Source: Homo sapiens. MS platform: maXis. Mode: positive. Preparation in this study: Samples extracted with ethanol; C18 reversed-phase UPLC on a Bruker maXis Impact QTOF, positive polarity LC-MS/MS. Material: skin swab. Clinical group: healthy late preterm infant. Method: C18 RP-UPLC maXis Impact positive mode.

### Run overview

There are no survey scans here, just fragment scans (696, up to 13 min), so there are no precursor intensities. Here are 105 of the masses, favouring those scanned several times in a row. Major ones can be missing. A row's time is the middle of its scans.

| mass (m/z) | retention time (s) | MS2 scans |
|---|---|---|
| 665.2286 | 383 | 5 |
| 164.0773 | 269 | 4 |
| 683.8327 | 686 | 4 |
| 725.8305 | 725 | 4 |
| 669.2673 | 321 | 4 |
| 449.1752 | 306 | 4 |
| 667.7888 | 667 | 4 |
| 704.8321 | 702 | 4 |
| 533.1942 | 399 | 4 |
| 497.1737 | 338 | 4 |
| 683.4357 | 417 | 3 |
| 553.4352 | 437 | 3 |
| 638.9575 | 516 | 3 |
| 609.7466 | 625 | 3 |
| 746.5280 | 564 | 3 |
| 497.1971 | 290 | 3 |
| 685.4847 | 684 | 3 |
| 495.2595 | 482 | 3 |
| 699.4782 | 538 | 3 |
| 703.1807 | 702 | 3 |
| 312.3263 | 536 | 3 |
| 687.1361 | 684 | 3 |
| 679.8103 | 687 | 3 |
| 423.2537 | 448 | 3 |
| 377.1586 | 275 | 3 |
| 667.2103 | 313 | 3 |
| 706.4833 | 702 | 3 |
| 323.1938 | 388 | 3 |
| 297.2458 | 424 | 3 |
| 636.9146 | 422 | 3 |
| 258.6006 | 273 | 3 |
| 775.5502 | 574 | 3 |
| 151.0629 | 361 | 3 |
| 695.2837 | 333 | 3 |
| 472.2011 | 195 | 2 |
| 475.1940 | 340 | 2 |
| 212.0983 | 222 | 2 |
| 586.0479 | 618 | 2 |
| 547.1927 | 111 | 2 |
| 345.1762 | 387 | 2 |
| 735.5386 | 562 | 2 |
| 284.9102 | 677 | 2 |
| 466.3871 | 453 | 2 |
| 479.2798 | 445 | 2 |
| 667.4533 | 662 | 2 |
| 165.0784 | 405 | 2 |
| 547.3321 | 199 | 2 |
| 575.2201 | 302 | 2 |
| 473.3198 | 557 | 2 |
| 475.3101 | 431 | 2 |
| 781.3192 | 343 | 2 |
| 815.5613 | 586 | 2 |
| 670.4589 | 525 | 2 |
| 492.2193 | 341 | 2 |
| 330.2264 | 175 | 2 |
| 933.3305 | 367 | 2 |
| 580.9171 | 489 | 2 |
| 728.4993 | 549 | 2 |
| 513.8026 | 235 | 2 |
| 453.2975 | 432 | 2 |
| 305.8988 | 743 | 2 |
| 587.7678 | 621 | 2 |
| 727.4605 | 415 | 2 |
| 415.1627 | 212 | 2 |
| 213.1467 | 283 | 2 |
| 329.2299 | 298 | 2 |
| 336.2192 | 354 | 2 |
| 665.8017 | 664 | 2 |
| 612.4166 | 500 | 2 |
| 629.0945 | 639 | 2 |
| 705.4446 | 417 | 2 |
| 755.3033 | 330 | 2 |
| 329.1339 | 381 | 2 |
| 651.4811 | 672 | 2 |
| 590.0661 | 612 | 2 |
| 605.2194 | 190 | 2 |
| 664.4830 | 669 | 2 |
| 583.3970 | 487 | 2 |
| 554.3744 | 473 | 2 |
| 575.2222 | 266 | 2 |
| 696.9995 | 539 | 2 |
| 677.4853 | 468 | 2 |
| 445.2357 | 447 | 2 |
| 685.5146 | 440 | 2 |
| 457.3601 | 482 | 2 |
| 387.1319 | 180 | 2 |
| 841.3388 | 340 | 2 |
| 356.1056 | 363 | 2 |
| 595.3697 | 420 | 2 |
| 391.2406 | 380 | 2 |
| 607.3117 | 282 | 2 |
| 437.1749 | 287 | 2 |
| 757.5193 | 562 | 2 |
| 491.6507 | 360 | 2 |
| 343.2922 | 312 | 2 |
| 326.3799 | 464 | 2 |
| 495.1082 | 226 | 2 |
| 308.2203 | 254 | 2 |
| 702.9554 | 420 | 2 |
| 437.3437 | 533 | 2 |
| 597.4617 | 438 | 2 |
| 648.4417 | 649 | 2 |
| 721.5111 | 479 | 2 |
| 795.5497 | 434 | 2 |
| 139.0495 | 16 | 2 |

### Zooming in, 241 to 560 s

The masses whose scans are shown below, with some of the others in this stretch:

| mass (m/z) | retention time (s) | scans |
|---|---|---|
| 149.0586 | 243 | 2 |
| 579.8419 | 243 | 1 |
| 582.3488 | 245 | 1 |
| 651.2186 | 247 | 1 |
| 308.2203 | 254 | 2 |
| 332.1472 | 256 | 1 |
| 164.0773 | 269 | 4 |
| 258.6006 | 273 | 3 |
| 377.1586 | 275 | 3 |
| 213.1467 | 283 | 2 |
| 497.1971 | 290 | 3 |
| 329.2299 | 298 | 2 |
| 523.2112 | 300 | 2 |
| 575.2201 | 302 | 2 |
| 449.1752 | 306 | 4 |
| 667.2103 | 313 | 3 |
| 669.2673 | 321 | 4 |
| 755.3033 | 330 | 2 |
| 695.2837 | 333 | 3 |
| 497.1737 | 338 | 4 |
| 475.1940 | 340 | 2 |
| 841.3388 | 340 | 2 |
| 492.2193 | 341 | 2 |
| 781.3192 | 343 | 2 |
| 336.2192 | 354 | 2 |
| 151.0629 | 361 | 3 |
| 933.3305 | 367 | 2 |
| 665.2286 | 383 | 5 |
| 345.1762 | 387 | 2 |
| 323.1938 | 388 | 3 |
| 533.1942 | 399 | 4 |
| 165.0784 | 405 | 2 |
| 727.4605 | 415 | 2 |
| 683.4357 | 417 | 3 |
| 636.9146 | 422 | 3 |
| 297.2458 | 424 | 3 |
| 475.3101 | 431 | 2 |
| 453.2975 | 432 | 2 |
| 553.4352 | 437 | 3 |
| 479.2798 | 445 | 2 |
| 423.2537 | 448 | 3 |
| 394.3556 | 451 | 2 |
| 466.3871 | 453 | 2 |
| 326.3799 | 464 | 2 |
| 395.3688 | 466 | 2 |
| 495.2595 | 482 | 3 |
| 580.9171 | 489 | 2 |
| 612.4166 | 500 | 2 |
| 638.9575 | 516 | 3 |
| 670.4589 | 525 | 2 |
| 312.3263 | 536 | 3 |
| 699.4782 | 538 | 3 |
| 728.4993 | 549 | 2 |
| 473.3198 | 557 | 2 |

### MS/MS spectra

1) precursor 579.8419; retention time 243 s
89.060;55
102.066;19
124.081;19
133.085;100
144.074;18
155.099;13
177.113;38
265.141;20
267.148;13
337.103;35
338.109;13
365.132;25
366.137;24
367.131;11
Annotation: By mass alone: 89.060 C4H9O2+. Commonly read as 89.060 (polyethylene glycol unit), though other structures fit. No formula scored well. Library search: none.

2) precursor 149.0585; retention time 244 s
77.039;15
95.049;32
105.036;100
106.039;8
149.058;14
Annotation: Ion formula C9H9O2+; adduct and structure open. A better scan would help confirm this. Much of the strong signal is not assigned to this ion.

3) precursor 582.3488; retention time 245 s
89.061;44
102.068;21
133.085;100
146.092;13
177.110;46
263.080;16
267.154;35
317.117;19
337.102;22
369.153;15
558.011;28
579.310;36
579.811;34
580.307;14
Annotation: By mass alone: 89.061 C4H9O2+. Commonly read as 89.061 (polyethylene glycol unit), though other structures fit. No formula scored well. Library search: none.

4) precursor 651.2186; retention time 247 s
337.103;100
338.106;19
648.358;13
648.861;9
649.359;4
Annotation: Best ion formula, uncertain: C36H36NaO10+.

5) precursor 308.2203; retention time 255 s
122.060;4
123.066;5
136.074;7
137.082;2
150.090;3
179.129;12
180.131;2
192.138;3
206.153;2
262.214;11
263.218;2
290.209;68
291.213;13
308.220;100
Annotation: Likely formula C18H29NO3 ([M+H]+, ion C18H30NO3+).
Candidates for C18H29NO3 [M+H]+, with the chance of each:
  1-hydroxy-12-(5-hydroxy-6-methylpyridin-2-yl)dodecan-6-one, Cc1nc(CCCCCCC(=O)CCCCCO)ccc1O, p=0.07
  CCCCCc1nc(CCCCCCCC(=O)O)ccc1O (in silico), p=0.06
  not listed, p=0.87
Peak formulas, by exact mass:
  308.220 C18H30NO3+ (precursor)
  290.209 C18H28NO2+ (H2O lost)
  262.214 C17H28NO+ (CH2O2 lost)
  192.138 C12H18NO+ (C6H12O2 lost)
  122.060 C7H8NO+ (C11H22O2 lost)

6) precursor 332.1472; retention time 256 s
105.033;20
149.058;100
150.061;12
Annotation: Best structure, with high confidence: Diethylene glycol dibenzoate, O=C(OCCOCCOC(=O)c1ccccc1)c1ccccc1 (C18H18O5, [M+NH4]+). Likely class: Benzene and substituted derivatives.
Candidates for C18H18O5 [M+NH4]+, with the chance of each:
  Diethylene glycol dibenzoate, O=C(OCCOCCOC(=O)c1ccccc1)c1ccccc1, p=0.97
  not listed, p=0.03
Peak formulas, by exact mass:
  149.058 C9H9O2+ (C9H13NO3 lost)
  105.033 C7H5O+ benzoyl

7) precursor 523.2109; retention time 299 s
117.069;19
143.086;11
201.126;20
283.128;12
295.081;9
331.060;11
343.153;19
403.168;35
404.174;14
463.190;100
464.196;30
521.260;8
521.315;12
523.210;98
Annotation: Likely formula C24H36O11 ([M+Na]+, ion C24H36NaO11+).
Peak formulas, by exact mass:
  463.190 C22H32NaO9+ (C2H4O2 lost)
  343.153 C18H24NaO5+ (C6H12O6 lost)
  283.128 C16H20NaO3+
  143.086 C11H11+

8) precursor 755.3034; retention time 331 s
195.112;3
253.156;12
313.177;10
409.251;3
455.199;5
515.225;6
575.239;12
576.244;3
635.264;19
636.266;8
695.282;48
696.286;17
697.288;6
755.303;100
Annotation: Best ion formula, uncertain: C34H52NaO17+.
Peak formulas, by exact mass:
  755.303 C34H52NaO17+ (precursor)
  695.282 C32H48NaO15+ (C2H4O2 lost)
  575.239 C26H39O14+ (C8H13NaO3 lost)
  515.225 C26H36NaO9+
  455.199 C24H32NaO7+

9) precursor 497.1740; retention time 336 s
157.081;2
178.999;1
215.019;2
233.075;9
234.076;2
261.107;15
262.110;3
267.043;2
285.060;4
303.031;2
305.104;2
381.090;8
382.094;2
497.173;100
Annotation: Best ion formula, uncertain: C25H30NaO9+. A better scan would help confirm this.

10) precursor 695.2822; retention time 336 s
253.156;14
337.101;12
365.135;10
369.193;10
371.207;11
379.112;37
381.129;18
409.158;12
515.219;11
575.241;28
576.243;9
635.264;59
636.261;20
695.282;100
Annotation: Best ion formula, uncertain: C32H48NaO15+. A better scan would help confirm this.
Peak formulas, by exact mass:
  695.282 C32H48NaO15+ (precursor)
  635.264 C30H44NaO13+ (C2H4O2 lost)
  515.219 C24H35O12+ (C8H13NaO3 lost)
  409.158 C13H29O14+

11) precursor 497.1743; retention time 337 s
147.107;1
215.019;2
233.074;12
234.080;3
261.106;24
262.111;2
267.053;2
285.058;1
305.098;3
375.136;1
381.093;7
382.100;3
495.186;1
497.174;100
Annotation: Best ion formula, uncertain: C25H30NaO9+. A better scan would help confirm this.

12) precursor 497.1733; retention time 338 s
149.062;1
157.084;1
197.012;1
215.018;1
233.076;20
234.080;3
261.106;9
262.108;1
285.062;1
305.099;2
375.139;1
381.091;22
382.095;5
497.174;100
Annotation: Best ion formula, uncertain: C25H30NaO9+. A better scan would help confirm this.

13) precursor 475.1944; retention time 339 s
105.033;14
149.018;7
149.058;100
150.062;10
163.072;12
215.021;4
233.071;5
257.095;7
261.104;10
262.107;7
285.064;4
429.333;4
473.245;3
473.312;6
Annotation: Best ion formula, uncertain: C25H31O9+. This ion alone may not settle the call.
Peak formulas, by exact mass:
  257.095 C19H13O+
  149.058 C9H9O2+
  105.033 C7H5O+

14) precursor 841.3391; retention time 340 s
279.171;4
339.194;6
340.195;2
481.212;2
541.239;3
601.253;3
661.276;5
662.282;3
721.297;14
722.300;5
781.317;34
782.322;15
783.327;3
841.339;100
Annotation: Losses from the precursor: C2H4O2 to 781.317, C6H12O6 to 661.276. No formula scored well. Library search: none.

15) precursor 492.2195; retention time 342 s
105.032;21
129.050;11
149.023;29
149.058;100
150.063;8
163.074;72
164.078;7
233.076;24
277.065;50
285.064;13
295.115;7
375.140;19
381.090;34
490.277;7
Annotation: Best ion formula, uncertain: C25H34NO9+. This ion alone may not settle the call. Much of the strong signal is not assigned to this ion.

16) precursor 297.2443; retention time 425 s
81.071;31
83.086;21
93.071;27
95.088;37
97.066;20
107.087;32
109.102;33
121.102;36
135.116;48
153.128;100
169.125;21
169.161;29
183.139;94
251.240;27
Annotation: Ion formula C18H33O3+; adduct and structure open.
Peak formulas, by exact mass:
  251.240 C17H31O+ (CH2O2 lost)
  183.139 C11H19O2+ (C7H14O lost)
  169.161 C11H21O+ (C7H12O2 lost)
  153.128 C10H17O+ (C8H16O2 lost)
  135.116 C10H15+ (C8H18O3 lost)
  121.102 C9H13+ (C9H20O3 lost)
  109.102 C8H13+ (C10H20O3 lost)
  107.087 C8H11+ (C10H22O3 lost)
  97.066 C6H9O+
  95.088 C7H11+
  93.071 C7H9+
  83.086 C6H11+
  81.071 C6H9+

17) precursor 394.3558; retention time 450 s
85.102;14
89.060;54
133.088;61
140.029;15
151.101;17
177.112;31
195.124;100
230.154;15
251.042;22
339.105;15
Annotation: [M+NH4]+ of C21H44O5; a weak lead is 2-[2-[2-(2-tridecoxyethoxy)ethoxy]ethoxy]ethanol, CCCCCCCCCCCCCOCCOCCOCCOCCO or something close to it. A better scan would help confirm this.
Peak formulas, by exact mass:
  195.124 C8H19O5+ (C13H29N lost)
  85.102 C6H13+

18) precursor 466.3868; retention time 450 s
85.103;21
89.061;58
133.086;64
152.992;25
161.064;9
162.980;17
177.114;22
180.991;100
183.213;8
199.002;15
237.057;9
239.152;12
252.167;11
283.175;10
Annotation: By mass alone: 89.061 C4H9O2+, 85.103 C6H13+. Commonly read as 89.061 (polyethylene glycol unit), though other structures fit. No formula scored well. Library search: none.

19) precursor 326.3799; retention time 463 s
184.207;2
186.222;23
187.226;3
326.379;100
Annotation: [M]+ of C22H48N: Didecyl-dimethylammonium, CCCCCCCCCC[N+](C)(C)CCCCCCCCCC, or an isomer much like it.
Peak formulas, by exact mass:
  326.379 C22H48N+ (precursor)
  186.222 C12H28N+ (C10H20 lost)
  184.207 C12H26N+ (C10H22 lost)

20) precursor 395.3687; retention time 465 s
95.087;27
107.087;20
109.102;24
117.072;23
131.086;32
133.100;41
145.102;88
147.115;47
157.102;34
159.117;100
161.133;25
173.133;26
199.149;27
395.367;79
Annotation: Likely formula C29H50O2 ([M+H-2H2O]+, ion C29H47+).
Peak formulas, by exact mass:
  395.367 C29H47+ (precursor)
  199.149 C15H19+ (C14H28 lost)
  173.133 C13H17+
  161.133 C12H17+
  159.117 C12H15+
  157.102 C12H13+
  147.115 C11H15+
  145.102 C11H13+
  133.100 C10H13+
  131.086 C10H11+
  117.072 C9H9+
  109.102 C8H13+
  107.087 C8H11+
  95.087 C7H11+

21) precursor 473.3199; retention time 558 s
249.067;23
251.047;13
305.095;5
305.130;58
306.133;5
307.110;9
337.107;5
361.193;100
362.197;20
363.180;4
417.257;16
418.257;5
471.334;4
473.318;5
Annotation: Likely formula C29H45O3P ([M+H]+, ion C29H46O3P+).
Candidates for C29H45O3P [M+H]+, with the chance of each:
  CC(C)(C)c1ccc(OP(C)(=O)Oc2ccc(C(C)(C)C)cc2C(C)(C)C)c(C(C)(C)C)c1, p=0.25
  bis(2,4-ditert-butylphenyl) methyl phosphite, COP(Oc1ccc(C(C)(C)C)cc1C(C)(C)C)Oc1ccc(C(C)(C)C)cc1C(C)(C)C, p=0.14
  Cc1cc(C(C)(C)C)c(OP(O)Oc2ccc(C(C)(C)C)cc2C(C)(C)C)c(C(C)(C)C)c1, p=0.11
  not listed, p=0.50
Peak formulas, by exact mass:
  473.318 C29H46O3P+ (precursor)
  417.257 C25H38O3P+ (C4H8 lost)
  361.193 C21H30O3P+ (C8H16 lost)
  305.130 C17H22O3P+ (C12H24 lost)
  249.067 C13H14O3P+

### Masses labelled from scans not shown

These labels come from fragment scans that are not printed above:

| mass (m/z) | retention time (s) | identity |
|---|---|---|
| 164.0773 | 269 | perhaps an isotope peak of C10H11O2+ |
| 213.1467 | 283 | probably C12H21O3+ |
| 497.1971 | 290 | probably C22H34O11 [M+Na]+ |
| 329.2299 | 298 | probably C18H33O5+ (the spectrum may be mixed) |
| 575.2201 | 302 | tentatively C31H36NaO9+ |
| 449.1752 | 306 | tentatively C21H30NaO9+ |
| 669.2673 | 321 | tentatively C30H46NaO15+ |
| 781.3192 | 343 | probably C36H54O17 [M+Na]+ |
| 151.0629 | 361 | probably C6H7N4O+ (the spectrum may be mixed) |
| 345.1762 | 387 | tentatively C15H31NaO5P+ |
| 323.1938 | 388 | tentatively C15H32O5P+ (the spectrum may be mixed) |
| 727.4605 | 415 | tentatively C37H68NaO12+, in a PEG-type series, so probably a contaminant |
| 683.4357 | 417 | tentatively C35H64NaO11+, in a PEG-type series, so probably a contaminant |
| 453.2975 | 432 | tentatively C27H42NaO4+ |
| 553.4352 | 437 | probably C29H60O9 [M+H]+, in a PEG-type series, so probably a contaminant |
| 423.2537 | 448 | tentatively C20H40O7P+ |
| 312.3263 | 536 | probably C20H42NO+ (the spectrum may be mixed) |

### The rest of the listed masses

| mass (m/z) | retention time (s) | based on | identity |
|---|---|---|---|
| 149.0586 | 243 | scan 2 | probably C9H9O2+ (the spectrum may be mixed) |
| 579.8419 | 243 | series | likely an ethoxylated polymer, one of a series with steps of C2H4O |
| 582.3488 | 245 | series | likely an ethoxylated polymer, one of a series with steps of C2H4O |
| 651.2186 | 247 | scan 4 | tentatively C36H36NaO10+ |
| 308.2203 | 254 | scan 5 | probably C18H29NO3 [M+H]+ |
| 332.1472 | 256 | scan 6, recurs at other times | Diethylene glycol dibenzoate, C18H18O5 [M+NH4]+, usually a lab contaminant (perhaps background, or a peak's tail) |
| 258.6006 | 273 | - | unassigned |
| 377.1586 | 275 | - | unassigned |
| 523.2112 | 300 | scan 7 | probably C24H36O11 [M+Na]+ |
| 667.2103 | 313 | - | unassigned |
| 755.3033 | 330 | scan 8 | tentatively C34H52NaO17+ |
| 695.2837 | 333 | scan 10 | tentatively C32H48NaO15+ |
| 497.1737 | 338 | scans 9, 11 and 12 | tentatively C25H30NaO9+ |
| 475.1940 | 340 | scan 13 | tentatively C25H31O9+ |
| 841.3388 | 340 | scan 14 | unassigned |
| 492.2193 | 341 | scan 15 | tentatively C25H34NO9+ (the spectrum may be mixed) |
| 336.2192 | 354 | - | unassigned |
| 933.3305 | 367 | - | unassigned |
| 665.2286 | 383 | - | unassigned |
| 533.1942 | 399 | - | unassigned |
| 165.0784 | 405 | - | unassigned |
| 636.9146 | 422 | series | likely an ethoxylated polymer, one of a series with steps of C2H4O |
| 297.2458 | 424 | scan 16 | C18H33O3+ |
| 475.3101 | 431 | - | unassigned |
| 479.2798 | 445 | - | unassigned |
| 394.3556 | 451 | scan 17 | tentatively 2-[2-[2-(2-tridecoxyethoxy)ethoxy]ethoxy]ethanol or an isomer, C21H44O5 [M+NH4]+, usually a lab contaminant |
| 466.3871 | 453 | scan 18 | unassigned |
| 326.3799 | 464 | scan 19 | Didecyl-dimethylammonium or an isomer, C22H48N [M]+, usually a lab contaminant |
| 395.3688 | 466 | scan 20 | probably C29H50O2 [M+H-2H2O]+ |
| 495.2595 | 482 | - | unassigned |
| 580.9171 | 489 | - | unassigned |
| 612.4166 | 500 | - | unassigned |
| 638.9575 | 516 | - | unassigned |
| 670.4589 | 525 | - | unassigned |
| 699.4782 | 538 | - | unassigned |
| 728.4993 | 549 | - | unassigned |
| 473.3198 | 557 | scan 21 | probably C29H45O3P [M+H]+ |